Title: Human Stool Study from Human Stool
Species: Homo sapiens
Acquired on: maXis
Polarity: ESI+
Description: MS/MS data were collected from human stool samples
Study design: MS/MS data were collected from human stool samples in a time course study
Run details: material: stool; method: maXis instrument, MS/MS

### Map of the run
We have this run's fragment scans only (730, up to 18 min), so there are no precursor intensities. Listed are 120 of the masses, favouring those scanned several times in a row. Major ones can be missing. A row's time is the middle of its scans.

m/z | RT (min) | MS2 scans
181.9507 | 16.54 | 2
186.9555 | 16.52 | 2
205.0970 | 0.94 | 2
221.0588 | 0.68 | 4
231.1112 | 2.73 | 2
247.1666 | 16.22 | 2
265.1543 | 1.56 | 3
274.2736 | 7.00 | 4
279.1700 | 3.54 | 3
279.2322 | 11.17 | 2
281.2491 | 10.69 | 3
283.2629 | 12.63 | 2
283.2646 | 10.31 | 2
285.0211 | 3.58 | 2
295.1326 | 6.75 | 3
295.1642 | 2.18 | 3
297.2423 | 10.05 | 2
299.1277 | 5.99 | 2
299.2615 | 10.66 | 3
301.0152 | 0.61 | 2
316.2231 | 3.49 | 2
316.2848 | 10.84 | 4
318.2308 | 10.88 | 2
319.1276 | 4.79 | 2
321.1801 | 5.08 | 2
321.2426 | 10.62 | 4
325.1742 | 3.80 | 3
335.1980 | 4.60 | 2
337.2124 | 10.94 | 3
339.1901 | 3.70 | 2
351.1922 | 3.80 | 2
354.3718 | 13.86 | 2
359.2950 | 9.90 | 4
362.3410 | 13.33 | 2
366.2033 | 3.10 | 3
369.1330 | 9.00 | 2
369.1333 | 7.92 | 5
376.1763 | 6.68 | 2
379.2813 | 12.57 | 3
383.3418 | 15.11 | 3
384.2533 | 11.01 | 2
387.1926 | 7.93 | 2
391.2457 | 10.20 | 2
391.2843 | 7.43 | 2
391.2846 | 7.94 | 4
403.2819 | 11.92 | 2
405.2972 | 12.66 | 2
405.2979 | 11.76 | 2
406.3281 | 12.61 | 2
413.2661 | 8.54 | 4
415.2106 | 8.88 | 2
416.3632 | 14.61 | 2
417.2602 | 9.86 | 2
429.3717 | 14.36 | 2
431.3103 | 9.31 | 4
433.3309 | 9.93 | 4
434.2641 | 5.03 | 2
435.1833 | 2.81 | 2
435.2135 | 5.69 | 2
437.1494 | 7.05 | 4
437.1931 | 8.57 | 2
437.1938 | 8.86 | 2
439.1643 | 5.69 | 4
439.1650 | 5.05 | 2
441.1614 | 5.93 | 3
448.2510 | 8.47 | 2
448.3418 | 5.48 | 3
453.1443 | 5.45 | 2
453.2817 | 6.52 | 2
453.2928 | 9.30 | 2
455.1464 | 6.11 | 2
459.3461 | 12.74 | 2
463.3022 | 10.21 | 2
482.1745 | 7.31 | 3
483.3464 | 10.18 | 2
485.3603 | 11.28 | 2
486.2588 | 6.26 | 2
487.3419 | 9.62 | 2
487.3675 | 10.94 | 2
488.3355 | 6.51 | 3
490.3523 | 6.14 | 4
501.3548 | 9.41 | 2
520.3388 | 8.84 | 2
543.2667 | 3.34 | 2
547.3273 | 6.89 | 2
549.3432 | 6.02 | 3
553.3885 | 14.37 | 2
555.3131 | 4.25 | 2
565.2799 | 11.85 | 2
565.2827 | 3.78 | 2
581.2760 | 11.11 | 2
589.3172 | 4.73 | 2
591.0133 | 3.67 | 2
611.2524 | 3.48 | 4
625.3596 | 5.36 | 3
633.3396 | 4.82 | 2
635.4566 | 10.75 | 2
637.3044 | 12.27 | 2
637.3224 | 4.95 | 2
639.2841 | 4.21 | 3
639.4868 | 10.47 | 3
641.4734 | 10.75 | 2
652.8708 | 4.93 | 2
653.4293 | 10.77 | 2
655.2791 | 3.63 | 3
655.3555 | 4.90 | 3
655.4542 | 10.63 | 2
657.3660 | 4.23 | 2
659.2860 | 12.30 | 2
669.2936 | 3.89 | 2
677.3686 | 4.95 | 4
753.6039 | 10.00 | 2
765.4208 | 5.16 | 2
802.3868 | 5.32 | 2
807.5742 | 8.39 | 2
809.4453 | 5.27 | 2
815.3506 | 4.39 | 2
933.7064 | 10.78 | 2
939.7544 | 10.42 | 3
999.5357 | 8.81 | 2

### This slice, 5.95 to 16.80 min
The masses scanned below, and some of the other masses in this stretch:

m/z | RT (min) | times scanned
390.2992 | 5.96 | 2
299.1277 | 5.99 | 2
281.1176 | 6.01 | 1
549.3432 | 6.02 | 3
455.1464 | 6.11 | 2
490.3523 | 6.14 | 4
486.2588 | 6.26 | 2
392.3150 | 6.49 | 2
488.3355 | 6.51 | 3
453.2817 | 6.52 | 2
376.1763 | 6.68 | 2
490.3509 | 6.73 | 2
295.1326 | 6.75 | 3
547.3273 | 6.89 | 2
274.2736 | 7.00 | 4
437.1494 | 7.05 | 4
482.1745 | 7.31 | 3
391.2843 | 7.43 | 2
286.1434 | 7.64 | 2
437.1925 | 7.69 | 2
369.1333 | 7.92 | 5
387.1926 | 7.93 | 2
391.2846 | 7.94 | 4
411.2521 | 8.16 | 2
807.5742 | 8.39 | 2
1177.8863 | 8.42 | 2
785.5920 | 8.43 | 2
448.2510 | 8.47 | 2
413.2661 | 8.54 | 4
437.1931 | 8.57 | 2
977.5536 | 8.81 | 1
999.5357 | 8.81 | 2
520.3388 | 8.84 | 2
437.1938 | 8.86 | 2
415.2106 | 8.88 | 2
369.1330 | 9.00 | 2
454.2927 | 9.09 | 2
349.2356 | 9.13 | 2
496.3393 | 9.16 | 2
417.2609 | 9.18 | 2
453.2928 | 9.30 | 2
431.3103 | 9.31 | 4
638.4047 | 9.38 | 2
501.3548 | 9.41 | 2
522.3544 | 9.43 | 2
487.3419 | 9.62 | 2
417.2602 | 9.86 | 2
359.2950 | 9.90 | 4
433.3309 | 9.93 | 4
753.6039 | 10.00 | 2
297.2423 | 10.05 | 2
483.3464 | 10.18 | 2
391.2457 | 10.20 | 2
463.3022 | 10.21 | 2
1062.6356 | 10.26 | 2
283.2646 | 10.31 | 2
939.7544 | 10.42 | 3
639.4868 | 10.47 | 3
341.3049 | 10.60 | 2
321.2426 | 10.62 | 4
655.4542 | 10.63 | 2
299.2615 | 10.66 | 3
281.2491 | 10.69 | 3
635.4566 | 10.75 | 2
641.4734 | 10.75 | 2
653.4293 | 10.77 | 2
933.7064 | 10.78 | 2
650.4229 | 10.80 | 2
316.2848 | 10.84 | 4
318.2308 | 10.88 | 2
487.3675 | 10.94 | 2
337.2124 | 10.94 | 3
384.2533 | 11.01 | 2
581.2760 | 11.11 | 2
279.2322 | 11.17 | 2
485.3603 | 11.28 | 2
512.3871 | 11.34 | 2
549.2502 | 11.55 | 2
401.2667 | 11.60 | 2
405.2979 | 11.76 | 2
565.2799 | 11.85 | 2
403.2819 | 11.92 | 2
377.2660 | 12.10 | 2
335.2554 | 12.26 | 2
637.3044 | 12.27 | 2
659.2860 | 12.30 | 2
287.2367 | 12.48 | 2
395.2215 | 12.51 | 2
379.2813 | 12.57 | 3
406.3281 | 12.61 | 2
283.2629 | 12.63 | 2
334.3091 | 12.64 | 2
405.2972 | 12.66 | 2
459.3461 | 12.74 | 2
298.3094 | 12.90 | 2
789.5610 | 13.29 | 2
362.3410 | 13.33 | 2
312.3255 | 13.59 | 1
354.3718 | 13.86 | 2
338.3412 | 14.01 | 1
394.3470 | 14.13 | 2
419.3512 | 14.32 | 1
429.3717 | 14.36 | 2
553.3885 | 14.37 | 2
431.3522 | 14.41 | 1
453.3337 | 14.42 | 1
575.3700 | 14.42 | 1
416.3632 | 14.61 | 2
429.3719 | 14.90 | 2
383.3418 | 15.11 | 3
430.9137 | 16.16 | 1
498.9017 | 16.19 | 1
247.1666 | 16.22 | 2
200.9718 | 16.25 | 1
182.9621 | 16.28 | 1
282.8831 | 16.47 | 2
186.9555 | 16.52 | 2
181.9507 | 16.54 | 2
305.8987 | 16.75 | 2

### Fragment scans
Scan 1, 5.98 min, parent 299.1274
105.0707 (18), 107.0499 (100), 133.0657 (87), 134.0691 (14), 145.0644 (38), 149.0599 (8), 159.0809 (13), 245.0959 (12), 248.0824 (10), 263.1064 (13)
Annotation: Level 3: C18H18O4 | [M+H]+ | Enterolactone or isomer | c1cc(O)cc(CC2C(=O)OCC2Cc2cccc(O)c2)c1. Belongs to Lignans, neolignans and related compounds / Furanoid lignans.
Fragment ions:
105.0707 C8H9+
107.0499 C7H7O+
133.0657 C9H9O+
145.0644 C10H9O+
149.0599 C9H9O2+
159.0809 C11H11O+
245.0959 C18H13O+
263.1064 C18H15O2+

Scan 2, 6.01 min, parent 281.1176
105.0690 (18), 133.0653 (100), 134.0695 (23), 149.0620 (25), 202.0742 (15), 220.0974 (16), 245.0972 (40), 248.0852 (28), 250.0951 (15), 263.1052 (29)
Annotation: Appears at about the same time as scan 1, and together they fit one molecule, C18H18O4, as [M+H]+ there and [M+H-H2O]+ here. That would make the ion C18H17O3+.

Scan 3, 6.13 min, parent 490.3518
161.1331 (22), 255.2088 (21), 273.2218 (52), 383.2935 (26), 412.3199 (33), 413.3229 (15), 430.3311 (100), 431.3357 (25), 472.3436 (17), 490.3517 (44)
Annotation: Likely formula C29H47NO5 ([M+H]+, ion C29H48NO5+). (p = 0.94). Likely class: Steroids and steroid derivatives.
Structure candidates for C29H47NO5 [M+H]+, most likely first:
CC(=O)OC1CC(CO)CNC12OC1CC3C4CCC5CC(O)CCC5(C)C4CCC3(C)C1C2C (in silico), p=15%
CC(=O)OC1CCC2(C)C(CCC3C2CCC2(C)C3CC3OC4(NCC(CO)CC4O)C(C)C32)C1 (in silico), p=3%
other, p=82%
Fragment ions:
161.1331 C12H17+
273.2218 C19H29O+
383.2935 C26H39O2+
412.3199 C27H42NO2+
430.3311 C27H44NO3+
472.3436 C29H46NO4+
490.3517 C29H48NO5+ precursor

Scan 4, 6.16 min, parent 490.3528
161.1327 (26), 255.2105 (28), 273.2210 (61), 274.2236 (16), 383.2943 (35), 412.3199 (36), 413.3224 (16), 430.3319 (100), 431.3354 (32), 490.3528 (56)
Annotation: Ion formula C29H48NO5+; adduct and structure open. (p = 1.00). Likely class: Steroids and steroid derivatives.
Fragment ions:
161.1327 C12H17+
255.2105 C19H27+
273.2210 C19H29O+
383.2943 C26H39O2+
412.3199 C27H42NO2+
430.3319 C27H44NO3+
490.3528 C29H48NO5+ precursor

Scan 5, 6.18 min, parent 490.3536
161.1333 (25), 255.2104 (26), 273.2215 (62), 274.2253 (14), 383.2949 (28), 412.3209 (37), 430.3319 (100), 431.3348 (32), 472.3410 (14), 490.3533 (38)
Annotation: Likely formula C29H47NO5 ([M+H]+, ion C29H48NO5+). (p = 0.94). Likely class: Steroids and steroid derivatives.
Structure candidates for C29H47NO5 [M+H]+, most likely first:
CC(=O)OC1CC(CO)CNC12OC1CC3C4CCC5CC(O)CCC5(C)C4CCC3(C)C1C2C (in silico), p=15%
CC(=O)OC1CCC2(C)C(CCC3C2CCC2(C)C3CC3OC4(NCC(CO)CC4O)C(C)C32)C1 (in silico), p=3%
other, p=82%
Fragment ions:
161.1333 C12H17+
255.2104 C19H27+
273.2215 C19H29O+
383.2949 C26H39O2+
412.3209 C27H42NO2+
430.3319 C27H44NO3+
472.3410 C29H46NO4+
490.3533 C29H48NO5+ precursor

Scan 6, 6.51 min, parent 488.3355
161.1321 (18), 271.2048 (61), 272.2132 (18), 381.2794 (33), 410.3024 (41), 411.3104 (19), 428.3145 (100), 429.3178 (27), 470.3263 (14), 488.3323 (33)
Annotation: Likely formula C29H45NO5 ([M+H]+, ion C29H46NO5+). (p = 0.92). Likely class: Steroids and steroid derivatives.
Fragment ions:
161.1321 C12H17+
271.2048 C19H27O+
272.2132 C19H28O+•
381.2794 C26H37O2+
410.3024 C24H42O5+•
411.3104 C24H43O5+
428.3145 C27H42NO3+
470.3263 C29H44NO4+
488.3323 C29H46NO5+ precursor

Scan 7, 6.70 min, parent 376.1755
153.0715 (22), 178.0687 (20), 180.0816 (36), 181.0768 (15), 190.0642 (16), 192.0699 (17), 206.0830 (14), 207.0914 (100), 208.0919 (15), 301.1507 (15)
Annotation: Best ion formula, uncertain: C21H22N5O2+. A better scan would help confirm this.

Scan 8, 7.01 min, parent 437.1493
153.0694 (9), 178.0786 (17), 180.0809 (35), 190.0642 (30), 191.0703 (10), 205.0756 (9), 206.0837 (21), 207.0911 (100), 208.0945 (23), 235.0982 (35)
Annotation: Losartan carboxylic acid, C22H21ClN6O2, [M+H]+, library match (level 2). SMILES n1c(Cl)c(C(=O)O)n(Cc2ccc(-c3ccccc3-c3nn[nH]n3)cc2)c1CCCC. Belongs to Benzenoids / Benzene and substituted derivatives.
Fragment ions:
153.0694 C12H9+
178.0786 C14H10+•
180.0809 C13H10N+
205.0756 C14H9N2+
206.0837 C14H10N2+•
207.0911 C14H11N2+
235.0982 C14H11N4+ (*Cc1ccc(-c2ccccc2-c2nn[nH]n2)cc1)

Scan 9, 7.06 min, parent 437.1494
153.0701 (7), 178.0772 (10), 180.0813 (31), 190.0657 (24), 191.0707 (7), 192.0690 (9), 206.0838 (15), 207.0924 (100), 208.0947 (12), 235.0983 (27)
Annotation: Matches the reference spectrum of Losartan carboxylic acid. Formula C22H21ClN6O2, ion [M+H]+, structure CCCCc1nc(Cl)c(C(=O)O)n1Cc1ccc(-c2ccccc2-c2nn[nH]n2)cc1. Compound class: Benzenoids / Benzene and substituted derivatives.
Fragment ions:
153.0701 C12H9+
178.0772 C14H10+•
180.0813 C13H10N+
190.0657 C14H8N+
206.0838 C14H10N2+•
207.0924 C14H11N2+
235.0983 C14H11N4+ (*Cc1ccc(-c2ccccc2-c2nn[nH]n2)cc1)

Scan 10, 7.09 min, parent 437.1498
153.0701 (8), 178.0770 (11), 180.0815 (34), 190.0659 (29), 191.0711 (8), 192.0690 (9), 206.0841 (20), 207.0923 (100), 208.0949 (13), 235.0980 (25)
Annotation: Level 2: Losartan carboxylic acid | C22H21ClN6O2 | [M+H]+ | C(CCC)c1nc(Cl)c(C(=O)O)n1Cc1ccc(-c2ccccc2-c2nn[nH]n2)cc1. Belongs to Benzene and substituted derivatives.
Fragment ions:
153.0701 C12H9+
178.0770 C14H10+•
180.0815 C13H10N+
190.0659 C14H8N+
206.0841 C14H10N2+•
207.0923 C14H11N2+
235.0980 C14H11N4+ (*Cc1ccc(-c2ccccc2-c2nn[nH]n2)cc1)

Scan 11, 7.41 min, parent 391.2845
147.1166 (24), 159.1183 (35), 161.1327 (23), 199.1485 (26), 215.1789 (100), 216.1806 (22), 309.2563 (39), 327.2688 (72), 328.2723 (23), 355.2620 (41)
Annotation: Neutral formula C24H38O4 ([M+H]+); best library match 12-Ketolithocholic acid, SMILES C1CC2C3CCC4CC(O)CCC4(C)C3CC(=O)C2(C)C1C(C)CCC(=O)O. Belongs to Steroids and steroid derivatives.
Fragment ions:
147.1166 C11H15+
161.1327 C12H17+
199.1485 C15H19+
215.1789 C16H23+
327.2688 C23H35O+
355.2620 C24H35O2+

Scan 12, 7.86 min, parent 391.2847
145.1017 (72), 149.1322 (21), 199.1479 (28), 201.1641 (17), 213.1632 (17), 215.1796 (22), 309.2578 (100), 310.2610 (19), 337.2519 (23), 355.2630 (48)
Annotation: 12-Ketolithocholic acid, C24H38O4, [M+H]+, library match (level 2). SMILES CC(CCC(=O)O)C1CCC2C3CCC4CC(O)CCC4(C)C3CC(=O)C12C. (Lipids and lipid-like molecules > Steroids and steroid derivatives).
Fragment ions:
145.1017 C11H13+
149.1322 C11H17+
199.1479 C15H19+
201.1641 C15H21+
213.1632 C16H21+
215.1796 C16H23+
309.2578 C23H33+
337.2519 C24H33O+
355.2630 C24H35O2+

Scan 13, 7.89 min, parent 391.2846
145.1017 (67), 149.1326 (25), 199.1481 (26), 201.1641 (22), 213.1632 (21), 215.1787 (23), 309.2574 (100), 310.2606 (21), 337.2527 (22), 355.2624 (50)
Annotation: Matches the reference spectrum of 12-Ketolithocholic acid. Formula C24H38O4, ion [M+H]+, structure CC(CCC(=O)O)C1CCC2C3CCC4CC(O)CCC4(C)C3CC(=O)C12C. (Lipids and lipid-like molecules / Steroids and steroid derivatives).
Fragment ions:
145.1017 C11H13+
149.1326 C11H17+
199.1481 C15H19+
201.1641 C15H21+
213.1632 C16H21+
215.1787 C16H23+
309.2574 C23H33+
337.2527 C24H33O+
355.2624 C24H35O2+

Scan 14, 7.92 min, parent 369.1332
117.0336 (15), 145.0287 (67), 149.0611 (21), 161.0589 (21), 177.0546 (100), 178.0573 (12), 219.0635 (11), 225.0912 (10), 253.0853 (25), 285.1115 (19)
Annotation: C21H20O6, seen as [M+H]+. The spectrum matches curcumin, c1(OC)cc(C=CC(=O)CC(=O)C=Cc2ccc(O)c(OC)c2)ccc1O (MSI level 2). Class: Phenylpropanoids and polyketides / Diarylheptanoids.
Fragment ions:
117.0336 C8H5O+
145.0287 C9H5O2+
161.0589 C10H9O2+
177.0546 C10H9O3+ feruloyl acylium
225.0912 C15H13O2+
253.0853 C16H13O3+
285.1115 C17H17O4+

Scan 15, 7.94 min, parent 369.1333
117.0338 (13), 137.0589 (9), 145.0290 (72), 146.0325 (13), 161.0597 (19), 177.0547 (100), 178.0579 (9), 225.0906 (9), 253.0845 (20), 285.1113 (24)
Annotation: Putatively curcumin (C21H20O6, [M+H]+): c1(OC)cc(C=CC(=O)CC(=O)C=Cc2ccc(O)c(OC)c2)ccc1O The isomer COc1cc(C=CC(=O)C=C(O)C=Cc2ccc(O)c(OC)c2)ccc1O fits about as well. Compound class: Phenylpropanoids and polyketides > Diarylheptanoids.
Fragment ions:
117.0338 C8H5O+
137.0589 C8H9O2+
145.0290 C9H5O2+
161.0597 C10H9O2+
177.0547 C10H9O3+
225.0906 C15H13O2+
285.1113 C17H17O4+

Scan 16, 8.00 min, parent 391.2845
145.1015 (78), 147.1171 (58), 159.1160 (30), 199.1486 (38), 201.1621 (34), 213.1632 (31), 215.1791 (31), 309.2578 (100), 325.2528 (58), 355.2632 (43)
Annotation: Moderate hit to 12-Ketolithocholic acid, CC(CCC(=O)O)C1CCC2C3CCC4CC(O)CCC4(C)C3CC(=O)C12C; C24H38O4 as [M+H]+. The formula is firmer than the structure. Compound class: Lipids and lipid-like molecules > Steroids and steroid derivatives.
Fragment ions:
145.1015 C11H13+
147.1171 C11H15+
159.1160 C12H15+
199.1486 C15H19+
213.1632 C16H21+
215.1791 C16H23+
309.2578 C23H33+
355.2632 C24H35O2+

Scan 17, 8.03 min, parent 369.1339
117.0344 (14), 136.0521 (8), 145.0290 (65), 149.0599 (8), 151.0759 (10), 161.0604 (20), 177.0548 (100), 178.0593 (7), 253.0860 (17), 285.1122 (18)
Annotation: Putatively curcumin (C21H20O6, [M+H]+): O(C)c1cc(C=CC(=O)CC(=O)C=Cc2ccc(O)c(OC)c2)ccc1O The isomer COc1cc(C=CC(=O)C=C(O)C=Cc2ccc(O)c(OC)c2)ccc1O fits about as well. Class: Phenylpropanoids and polyketides > Diarylheptanoids.
Fragment ions:
117.0344 C8H5O+
145.0290 C9H5O2+
149.0599 C9H9O2+
151.0759 C9H11O2+
161.0604 C10H9O2+
177.0548 C10H9O3+
253.0860 C16H13O3+
285.1122 C17H17O4+

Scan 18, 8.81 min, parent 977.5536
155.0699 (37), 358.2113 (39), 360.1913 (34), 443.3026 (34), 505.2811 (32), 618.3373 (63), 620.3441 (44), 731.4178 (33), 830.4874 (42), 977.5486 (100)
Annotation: Likely formula C51H76N8O9S ([M+H]+, ion C51H77N8O9S+). (p = 0.74).
Structure candidates for C51H76N8O9S [M+H]+, most likely first:
CCC(C)C1N=C(O)C(Cc2ccccc2)N=C(O)C(CC(C)C)N=C(O)C2CCCN2C(=O)C(Cc2ccccc2)N=C(O)C(C(C)C)N=C(O)C(CC(C)C)N=C(O)C(CC[S+](C)[O-])N=C1O, p=43%
Cyclolinopeptide E, CCC(C)C1NC(=O)C(Cc2ccccc2)NC(=O)C(C(C)CC)NC(=O)C2CCCN2C(=O)C(Cc2ccccc2)NC(=O)C(C(C)C)NC(=O)C(C(C)CC)NC(=O)C(CC[S+](C)[O-])NC1=O, p=12%
other, p=45%
Fragment ions:
155.0699 C8H11O3+
977.5486 C51H77N8O9S+ precursor

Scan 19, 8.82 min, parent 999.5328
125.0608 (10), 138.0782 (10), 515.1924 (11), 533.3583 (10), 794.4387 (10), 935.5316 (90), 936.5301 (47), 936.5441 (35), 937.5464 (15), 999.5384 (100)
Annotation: Elutes with scan 18, and the two masses fit one molecule, C51H76N8O9S, as [M+H]+ there and [M+Na]+ here. So this ion is probably C51H76N8NaO9S+.
Fragment ions:
125.0608 C7H9O2+
138.0782 C5H8N5+
936.5301 C49H74N7O9S+
999.5384 C51H76N8NaO9S+ precursor

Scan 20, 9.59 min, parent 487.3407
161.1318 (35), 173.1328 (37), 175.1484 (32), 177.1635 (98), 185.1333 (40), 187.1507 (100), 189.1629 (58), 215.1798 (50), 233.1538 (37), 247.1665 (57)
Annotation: Fragments with one fitting formula: 173.1328 C13H17+.

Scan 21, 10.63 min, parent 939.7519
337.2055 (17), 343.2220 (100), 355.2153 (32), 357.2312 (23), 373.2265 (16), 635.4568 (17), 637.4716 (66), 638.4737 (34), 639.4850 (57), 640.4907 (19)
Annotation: Best ion formula, uncertain: C54H104N2O8P+. (p = 0.51).
Fragment ions:
343.2220 C17H31N2O5+
355.2153 C18H32N2O3P+
637.4716 C36H66N2O5P+
638.4737 C33H69NO8P+

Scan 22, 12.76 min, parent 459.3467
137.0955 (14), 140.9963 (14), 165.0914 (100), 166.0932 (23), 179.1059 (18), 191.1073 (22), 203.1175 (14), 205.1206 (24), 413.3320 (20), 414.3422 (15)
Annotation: Ion formula C29H47O4+; adduct and structure open.

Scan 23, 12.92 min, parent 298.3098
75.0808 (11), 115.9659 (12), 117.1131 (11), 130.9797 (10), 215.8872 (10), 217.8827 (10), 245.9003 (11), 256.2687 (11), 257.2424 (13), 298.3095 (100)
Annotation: Best ion formula, uncertain: C19H40NO+.

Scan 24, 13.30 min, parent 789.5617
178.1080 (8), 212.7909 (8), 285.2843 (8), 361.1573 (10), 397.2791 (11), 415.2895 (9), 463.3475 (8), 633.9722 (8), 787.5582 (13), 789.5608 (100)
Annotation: Best ion formula, uncertain: C48H78NaO7+. A better scan would help confirm this.

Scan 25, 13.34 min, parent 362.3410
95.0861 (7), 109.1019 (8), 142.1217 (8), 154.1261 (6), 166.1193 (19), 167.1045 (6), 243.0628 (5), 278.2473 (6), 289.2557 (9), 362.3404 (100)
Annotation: Best ion formula, uncertain: C24H44NO+.

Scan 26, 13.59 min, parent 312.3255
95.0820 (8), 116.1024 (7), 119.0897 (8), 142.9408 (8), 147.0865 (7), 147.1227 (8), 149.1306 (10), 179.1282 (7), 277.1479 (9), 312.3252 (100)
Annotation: Best ion formula, uncertain: C20H42NO+. A better scan would help confirm this.

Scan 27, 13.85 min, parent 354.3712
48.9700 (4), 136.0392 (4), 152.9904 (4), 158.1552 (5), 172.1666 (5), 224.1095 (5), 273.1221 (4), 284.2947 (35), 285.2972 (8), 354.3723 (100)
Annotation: [M+H]+ of C23H47NO; a weak lead is amylamine-C18:0, CCCCCCCCCCCCCCCCCC(=O)NCCCCC or something close to it.

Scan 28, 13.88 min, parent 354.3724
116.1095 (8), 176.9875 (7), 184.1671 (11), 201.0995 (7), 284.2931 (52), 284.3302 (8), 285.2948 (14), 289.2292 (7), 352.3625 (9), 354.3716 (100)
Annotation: Likely formula C23H47NO ([M+H]+, ion C23H48NO+).

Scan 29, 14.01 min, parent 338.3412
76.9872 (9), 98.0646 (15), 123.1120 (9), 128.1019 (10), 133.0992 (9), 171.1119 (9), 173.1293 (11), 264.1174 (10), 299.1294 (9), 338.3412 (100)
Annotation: Best ion formula, uncertain: C22H44NO+. A better scan would help confirm this.

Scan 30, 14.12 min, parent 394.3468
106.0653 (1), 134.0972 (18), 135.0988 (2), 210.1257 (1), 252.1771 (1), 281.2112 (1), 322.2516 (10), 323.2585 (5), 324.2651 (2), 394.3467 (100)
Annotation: Ion formula C28H44N+; adduct and structure open. A better scan would help confirm this.

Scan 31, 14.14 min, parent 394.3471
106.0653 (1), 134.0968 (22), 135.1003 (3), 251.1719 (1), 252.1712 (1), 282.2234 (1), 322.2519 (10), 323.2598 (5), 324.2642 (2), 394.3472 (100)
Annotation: [M+H]+ of C28H43N, probably DODPA, CC(C)(C)CC(C)(C)c1ccc(Nc2ccc(C(C)(C)CC(C)(C)C)cc2)cc1. (p = 0.71). Likely class: Benzene and substituted derivatives.
Structure candidates for C28H43N [M+H]+, most likely first:
DODPA, CC(C)(C)CC(C)(C)c1ccc(Nc2ccc(C(C)(C)CC(C)(C)C)cc2)cc1, p=71%
CCCCCC(C)(C)c1ccc(Nc2ccc(C(C)(C)CCCCC)cc2)cc1, p=12%
CCC(C)(C)C(C)(C)c1ccc(Nc2ccc(C(C)(C)C(C)(C)CC)cc2)cc1, p=4%
other, p=13%
Fragment ions:
134.0968 C9H12N+
322.2519 C23H32N+ (*C(C)(C)c1ccc(Nc2ccc(C(C)(C)CC(C)(C)C)cc2)cc1)
323.2598 C23H33N+•
394.3472 C28H44N+ precursor

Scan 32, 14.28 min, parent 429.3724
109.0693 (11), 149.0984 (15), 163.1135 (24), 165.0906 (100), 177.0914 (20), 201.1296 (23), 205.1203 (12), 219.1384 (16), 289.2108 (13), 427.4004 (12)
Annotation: Best ion formula, uncertain: C29H49O2+. Much of the strong signal is not assigned to this ion.

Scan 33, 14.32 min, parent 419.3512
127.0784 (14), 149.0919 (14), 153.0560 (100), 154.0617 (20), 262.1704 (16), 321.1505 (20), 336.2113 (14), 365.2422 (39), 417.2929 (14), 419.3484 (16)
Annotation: Best ion formula, uncertain: C27H47O3+. A better scan would help confirm this. Much of the strong signal is not assigned to this ion.

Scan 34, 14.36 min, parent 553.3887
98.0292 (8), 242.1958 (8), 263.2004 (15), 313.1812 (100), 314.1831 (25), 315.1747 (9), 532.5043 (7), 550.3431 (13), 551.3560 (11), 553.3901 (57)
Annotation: Best ion formula, uncertain: C35H53O5+. (p = 0.78).
Structure candidates for C35H52O5 [M+H]+, most likely first:
8-Hydroxyhyperforin 8,1-hemiacetal, CC(C)=CCCC1(C)C(CC=C(C)C)CC2(CC=C(C)C)C(=O)C3(CC=C(C)C)OC2(O)C1(C(=O)C(C)C)C3=O, p=14%
other, p=86%
Fragment ions:
263.2004 C17H27O2+
313.1812 C20H25O3+
553.3901 C35H53O5+ precursor

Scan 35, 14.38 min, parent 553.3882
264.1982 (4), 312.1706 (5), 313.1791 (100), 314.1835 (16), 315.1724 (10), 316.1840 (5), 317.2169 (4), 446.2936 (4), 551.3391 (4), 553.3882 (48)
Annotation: Best ion formula, uncertain: C35H53O5+. A better scan would help confirm this. (p = 0.77).
Structure candidates for C35H52O5 [M+H]+, most likely first:
8-Hydroxyhyperforin 8,1-hemiacetal, CC(C)=CCCC1(C)C(CC=C(C)C)CC2(CC=C(C)C)C(=O)C3(CC=C(C)C)OC2(O)C1(C(=O)C(C)C)C3=O, p=10%
other, p=90%
Fragment ions:
313.1791 C20H25O3+
553.3882 C35H53O5+ precursor

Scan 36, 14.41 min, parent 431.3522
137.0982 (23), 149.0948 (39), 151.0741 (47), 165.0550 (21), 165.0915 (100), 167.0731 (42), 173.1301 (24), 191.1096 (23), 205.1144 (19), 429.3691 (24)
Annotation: Best ion formula, uncertain: C28H47O3+. Much of the strong signal is not assigned to this ion.

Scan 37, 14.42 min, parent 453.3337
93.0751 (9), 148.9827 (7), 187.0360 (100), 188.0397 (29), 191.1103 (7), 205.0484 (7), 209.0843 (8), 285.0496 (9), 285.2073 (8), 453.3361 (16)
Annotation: Best ion formula, uncertain: C30H45O3+. A better scan would help confirm this. Much of the strong signal is not assigned to this ion.

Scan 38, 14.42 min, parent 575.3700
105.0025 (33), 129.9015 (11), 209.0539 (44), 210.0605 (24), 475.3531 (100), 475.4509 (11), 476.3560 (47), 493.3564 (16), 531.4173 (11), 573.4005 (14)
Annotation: Best ion formula, uncertain: C35H52NaO5+. This ion alone may not settle the call. Much of the strong signal is not assigned to this ion.

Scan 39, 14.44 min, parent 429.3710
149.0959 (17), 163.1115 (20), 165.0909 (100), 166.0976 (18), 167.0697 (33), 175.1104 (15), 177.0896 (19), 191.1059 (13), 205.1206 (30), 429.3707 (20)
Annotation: Ion formula C29H49O2+; adduct and structure open. A better scan would help confirm this. (p = 0.96).
Fragment ions:
149.0959 C10H13O+
163.1115 C11H15O+
165.0909 C10H13O2+
191.1059 C12H15O2+
429.3707 C29H49O2+ precursor

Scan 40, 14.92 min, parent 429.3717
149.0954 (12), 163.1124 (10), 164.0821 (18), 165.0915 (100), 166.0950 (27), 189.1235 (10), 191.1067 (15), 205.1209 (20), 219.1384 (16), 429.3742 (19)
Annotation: Ion formula C29H49O2+; adduct and structure open. A better scan would help confirm this. (p = 0.95).
Fragment ions:
149.0954 C10H13O+
163.1124 C11H15O+
165.0915 C10H13O2+
191.1067 C12H15O2+
219.1384 C14H19O2+
429.3742 C29H49O2+ precursor

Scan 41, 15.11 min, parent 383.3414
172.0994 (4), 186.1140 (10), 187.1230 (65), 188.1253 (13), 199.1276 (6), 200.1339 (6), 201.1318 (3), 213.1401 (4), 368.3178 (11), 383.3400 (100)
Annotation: Ranked ion formulas (unconfirmed): C26H43N2+, score 0.14.

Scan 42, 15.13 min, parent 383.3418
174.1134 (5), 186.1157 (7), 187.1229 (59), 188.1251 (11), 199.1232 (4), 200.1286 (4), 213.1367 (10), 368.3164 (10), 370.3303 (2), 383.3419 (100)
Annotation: Best ion formula, uncertain: C26H43N2+. A better scan would help confirm this. (p = 0.72).
Fragment ions:
186.1157 C12H14N2+•
187.1229 C12H15N2+
199.1232 C13H15N2+
383.3419 C26H43N2+ precursor

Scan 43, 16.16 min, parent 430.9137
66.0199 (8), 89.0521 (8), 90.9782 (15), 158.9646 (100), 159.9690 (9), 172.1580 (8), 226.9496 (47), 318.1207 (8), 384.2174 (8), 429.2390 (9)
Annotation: Likely salt cluster ion. A better scan would help confirm this. (p = 0.78)

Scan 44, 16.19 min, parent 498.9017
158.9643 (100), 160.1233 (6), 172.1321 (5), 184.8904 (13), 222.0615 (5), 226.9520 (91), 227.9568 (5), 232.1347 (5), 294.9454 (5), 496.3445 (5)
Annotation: Likely salt cluster ion. (p = 0.80)

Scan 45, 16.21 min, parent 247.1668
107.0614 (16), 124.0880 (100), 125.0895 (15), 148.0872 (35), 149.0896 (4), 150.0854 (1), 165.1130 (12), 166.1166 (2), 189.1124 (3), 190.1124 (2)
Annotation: Best ion formula, uncertain: C12H19N6+. A better scan would help confirm this. (p = 0.82).
Fragment ions:
107.0614 C6H7N2+
124.0880 C6H10N3+
148.0872 C8H10N3+
165.1130 C8H13N4+

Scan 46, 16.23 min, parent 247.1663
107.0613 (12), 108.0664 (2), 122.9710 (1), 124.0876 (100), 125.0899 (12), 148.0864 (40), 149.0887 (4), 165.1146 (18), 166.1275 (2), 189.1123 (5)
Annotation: Best ion formula, uncertain: C12H19N6+. A better scan would help confirm this. (p = 0.83).
Fragment ions:
107.0613 C6H7N2+
124.0876 C6H10N3+
148.0864 C8H10N3+
165.1146 C8H13N4+

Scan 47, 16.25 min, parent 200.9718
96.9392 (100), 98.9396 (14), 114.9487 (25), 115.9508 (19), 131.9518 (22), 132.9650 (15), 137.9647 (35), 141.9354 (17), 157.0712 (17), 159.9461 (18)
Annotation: Likely inorganic or metal-containing ion. (p = 0.65)

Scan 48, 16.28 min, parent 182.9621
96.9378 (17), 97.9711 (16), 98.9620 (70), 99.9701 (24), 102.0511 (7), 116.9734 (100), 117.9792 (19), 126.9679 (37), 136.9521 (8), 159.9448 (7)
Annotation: Likely inorganic or metal-containing ion. (p = 0.80)

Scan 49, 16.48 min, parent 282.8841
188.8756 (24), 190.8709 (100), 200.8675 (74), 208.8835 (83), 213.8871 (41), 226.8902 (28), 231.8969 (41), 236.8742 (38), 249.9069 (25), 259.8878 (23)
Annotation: Likely inorganic or metal-containing ion. A better scan would help confirm this. (p = 0.78)

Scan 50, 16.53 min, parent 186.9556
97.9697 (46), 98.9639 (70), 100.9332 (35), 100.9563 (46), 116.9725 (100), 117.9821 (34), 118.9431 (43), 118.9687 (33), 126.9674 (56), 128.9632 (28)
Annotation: Likely inorganic or metal-containing ion. (p = 0.65)

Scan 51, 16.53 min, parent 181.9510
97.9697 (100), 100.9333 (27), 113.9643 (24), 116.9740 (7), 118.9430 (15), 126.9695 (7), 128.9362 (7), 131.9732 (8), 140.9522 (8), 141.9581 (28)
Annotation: Likely inorganic or metal-containing ion. (p = 0.80)

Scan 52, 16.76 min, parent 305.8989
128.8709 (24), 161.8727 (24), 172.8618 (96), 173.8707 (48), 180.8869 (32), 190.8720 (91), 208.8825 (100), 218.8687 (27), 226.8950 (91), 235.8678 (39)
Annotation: Likely inorganic or metal-containing ion. (p = 0.65)

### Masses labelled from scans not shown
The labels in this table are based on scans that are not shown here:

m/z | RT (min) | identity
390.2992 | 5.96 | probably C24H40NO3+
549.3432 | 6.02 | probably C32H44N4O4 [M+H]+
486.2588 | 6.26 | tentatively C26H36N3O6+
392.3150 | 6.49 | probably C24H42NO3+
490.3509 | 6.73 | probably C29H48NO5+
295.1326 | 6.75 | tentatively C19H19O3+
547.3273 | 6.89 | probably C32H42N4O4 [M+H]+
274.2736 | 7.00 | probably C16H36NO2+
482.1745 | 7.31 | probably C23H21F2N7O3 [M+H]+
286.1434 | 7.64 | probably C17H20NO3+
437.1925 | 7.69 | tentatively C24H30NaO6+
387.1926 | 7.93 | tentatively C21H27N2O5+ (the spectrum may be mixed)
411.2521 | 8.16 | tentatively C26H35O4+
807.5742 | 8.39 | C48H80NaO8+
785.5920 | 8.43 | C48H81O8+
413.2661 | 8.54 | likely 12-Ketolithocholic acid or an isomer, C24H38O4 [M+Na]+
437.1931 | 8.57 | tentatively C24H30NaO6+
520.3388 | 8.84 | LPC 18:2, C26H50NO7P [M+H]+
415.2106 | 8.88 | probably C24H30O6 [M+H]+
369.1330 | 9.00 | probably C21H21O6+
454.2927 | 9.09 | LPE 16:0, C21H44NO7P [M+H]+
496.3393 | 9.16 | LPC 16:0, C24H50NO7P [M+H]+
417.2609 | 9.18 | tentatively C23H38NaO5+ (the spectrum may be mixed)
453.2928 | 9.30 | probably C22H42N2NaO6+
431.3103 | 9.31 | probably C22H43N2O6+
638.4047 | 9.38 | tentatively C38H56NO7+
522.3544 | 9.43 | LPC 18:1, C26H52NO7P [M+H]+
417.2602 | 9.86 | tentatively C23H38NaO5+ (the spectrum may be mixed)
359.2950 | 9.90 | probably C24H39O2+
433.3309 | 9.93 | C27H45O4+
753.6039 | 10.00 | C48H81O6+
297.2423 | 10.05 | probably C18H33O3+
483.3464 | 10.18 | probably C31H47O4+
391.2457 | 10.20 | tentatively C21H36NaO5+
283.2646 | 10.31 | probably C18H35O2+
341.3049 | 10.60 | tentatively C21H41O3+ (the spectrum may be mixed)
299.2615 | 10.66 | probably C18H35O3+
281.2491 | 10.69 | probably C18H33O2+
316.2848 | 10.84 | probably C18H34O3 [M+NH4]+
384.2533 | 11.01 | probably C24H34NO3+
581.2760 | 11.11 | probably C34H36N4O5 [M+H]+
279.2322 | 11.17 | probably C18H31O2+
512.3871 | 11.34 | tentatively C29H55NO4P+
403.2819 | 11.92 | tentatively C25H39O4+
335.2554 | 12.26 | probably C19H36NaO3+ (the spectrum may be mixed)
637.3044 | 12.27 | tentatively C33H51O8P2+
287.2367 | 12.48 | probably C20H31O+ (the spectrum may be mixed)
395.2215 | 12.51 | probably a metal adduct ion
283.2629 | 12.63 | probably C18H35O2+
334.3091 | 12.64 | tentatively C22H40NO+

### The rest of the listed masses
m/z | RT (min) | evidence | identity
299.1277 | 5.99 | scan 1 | tentatively Enterolactone or an isomer, C18H18O4 [M+H]+
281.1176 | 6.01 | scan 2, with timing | probably [M+H-H2O]+ of the molecule that gives 299.1277 (tentatively Enterolactone or an isomer)
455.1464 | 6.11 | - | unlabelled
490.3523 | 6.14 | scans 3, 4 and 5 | probably C29H47NO5 [M+H]+
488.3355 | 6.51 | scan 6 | probably C29H45NO5 [M+H]+
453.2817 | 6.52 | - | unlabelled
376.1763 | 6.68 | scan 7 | tentatively C21H22N5O2+
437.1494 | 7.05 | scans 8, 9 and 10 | putatively Losartan carboxylic acid, C22H21ClN6O2 [M+H]+
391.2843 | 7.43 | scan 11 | putatively 12-Ketolithocholic acid, C24H38O4 [M+H]+
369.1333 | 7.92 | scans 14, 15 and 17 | putatively curcumin, C21H20O6 [M+H]+
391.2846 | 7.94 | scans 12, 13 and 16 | putatively 12-Ketolithocholic acid, C24H38O4 [M+H]+
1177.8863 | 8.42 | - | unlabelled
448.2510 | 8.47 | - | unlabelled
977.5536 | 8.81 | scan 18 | probably C51H76N8O9S [M+H]+
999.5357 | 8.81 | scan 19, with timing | probably [M+Na]+ of the molecule that gives 977.5536 (C51H76N8O9S)
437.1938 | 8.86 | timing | probably [M+Na]+ of the molecule that gives 415.2106 (C24H30O6)
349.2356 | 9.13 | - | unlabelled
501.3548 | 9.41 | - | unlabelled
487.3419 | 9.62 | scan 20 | unlabelled
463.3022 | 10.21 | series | likely an ethoxylated polymer, one of a series with steps of C2H4O
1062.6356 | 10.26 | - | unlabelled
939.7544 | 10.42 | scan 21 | tentatively C54H104N2O8P+
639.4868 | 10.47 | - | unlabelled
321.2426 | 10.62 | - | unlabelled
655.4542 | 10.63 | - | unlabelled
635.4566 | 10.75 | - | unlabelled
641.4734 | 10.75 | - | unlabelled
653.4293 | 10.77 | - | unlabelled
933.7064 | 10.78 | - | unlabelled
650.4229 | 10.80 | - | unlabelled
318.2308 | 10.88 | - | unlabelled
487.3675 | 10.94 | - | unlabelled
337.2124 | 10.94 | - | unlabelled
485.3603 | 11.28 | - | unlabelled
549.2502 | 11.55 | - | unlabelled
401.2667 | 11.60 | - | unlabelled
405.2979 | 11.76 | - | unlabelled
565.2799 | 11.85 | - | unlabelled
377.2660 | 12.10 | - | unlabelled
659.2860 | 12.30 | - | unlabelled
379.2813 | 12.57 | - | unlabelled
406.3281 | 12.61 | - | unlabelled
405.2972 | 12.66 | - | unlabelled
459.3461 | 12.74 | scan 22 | probably C29H47O4+
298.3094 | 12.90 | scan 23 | tentatively C19H40NO+
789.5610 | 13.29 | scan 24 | tentatively C48H78NaO7+
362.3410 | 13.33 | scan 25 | tentatively C24H44NO+
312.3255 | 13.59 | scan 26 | tentatively C20H42NO+
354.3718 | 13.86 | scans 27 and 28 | tentatively amylamine-C18:0 or an isomer, C23H47NO [M+H]+
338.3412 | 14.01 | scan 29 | tentatively C22H44NO+
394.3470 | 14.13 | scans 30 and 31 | likely DODPA, C28H43N [M+H]+, usually a lab contaminant
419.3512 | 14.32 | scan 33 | tentatively C27H47O3+ (the spectrum may be mixed)
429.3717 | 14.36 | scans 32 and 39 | tentatively C29H49O2+ (the spectrum may be mixed)
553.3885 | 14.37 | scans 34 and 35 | tentatively C35H53O5+
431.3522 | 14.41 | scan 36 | tentatively C28H47O3+ (the spectrum may be mixed)
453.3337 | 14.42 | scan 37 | tentatively C30H45O3+ (the spectrum may be mixed)
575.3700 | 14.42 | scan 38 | tentatively C35H52NaO5+ (the spectrum may be mixed)
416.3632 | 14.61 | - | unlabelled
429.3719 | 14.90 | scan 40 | probably C29H49O2+
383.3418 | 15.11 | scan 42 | tentatively C26H43N2+
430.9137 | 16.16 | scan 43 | probably a salt cluster ion
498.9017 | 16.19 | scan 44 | probably a salt cluster ion
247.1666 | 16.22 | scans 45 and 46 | tentatively C12H19N6+
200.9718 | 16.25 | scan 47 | probably an inorganic or metal-containing ion
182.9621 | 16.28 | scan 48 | probably an inorganic or metal-containing ion
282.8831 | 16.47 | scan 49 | probably an inorganic or metal-containing ion
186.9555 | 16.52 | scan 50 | probably an inorganic or metal-containing ion
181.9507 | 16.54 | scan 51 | probably an inorganic or metal-containing ion
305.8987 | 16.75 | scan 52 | probably an inorganic or metal-containing ion

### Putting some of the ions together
- At 5.99 min, 2 masses probably come from one molecule, tentatively Enterolactone or an isomer (C18H18O4): 299.1277 [M+H]+ and 281.1176 [M+H-H2O]+.
- At 8.81 min, 2 masses probably come from one molecule, C51H76N8O9S: 977.5536 [M+H]+ and 999.5357 [M+Na]+.
- At 8.88 min, 2 masses probably come from one molecule, C24H30O6: 415.2106 [M+H]+ and 437.1938 [M+Na]+.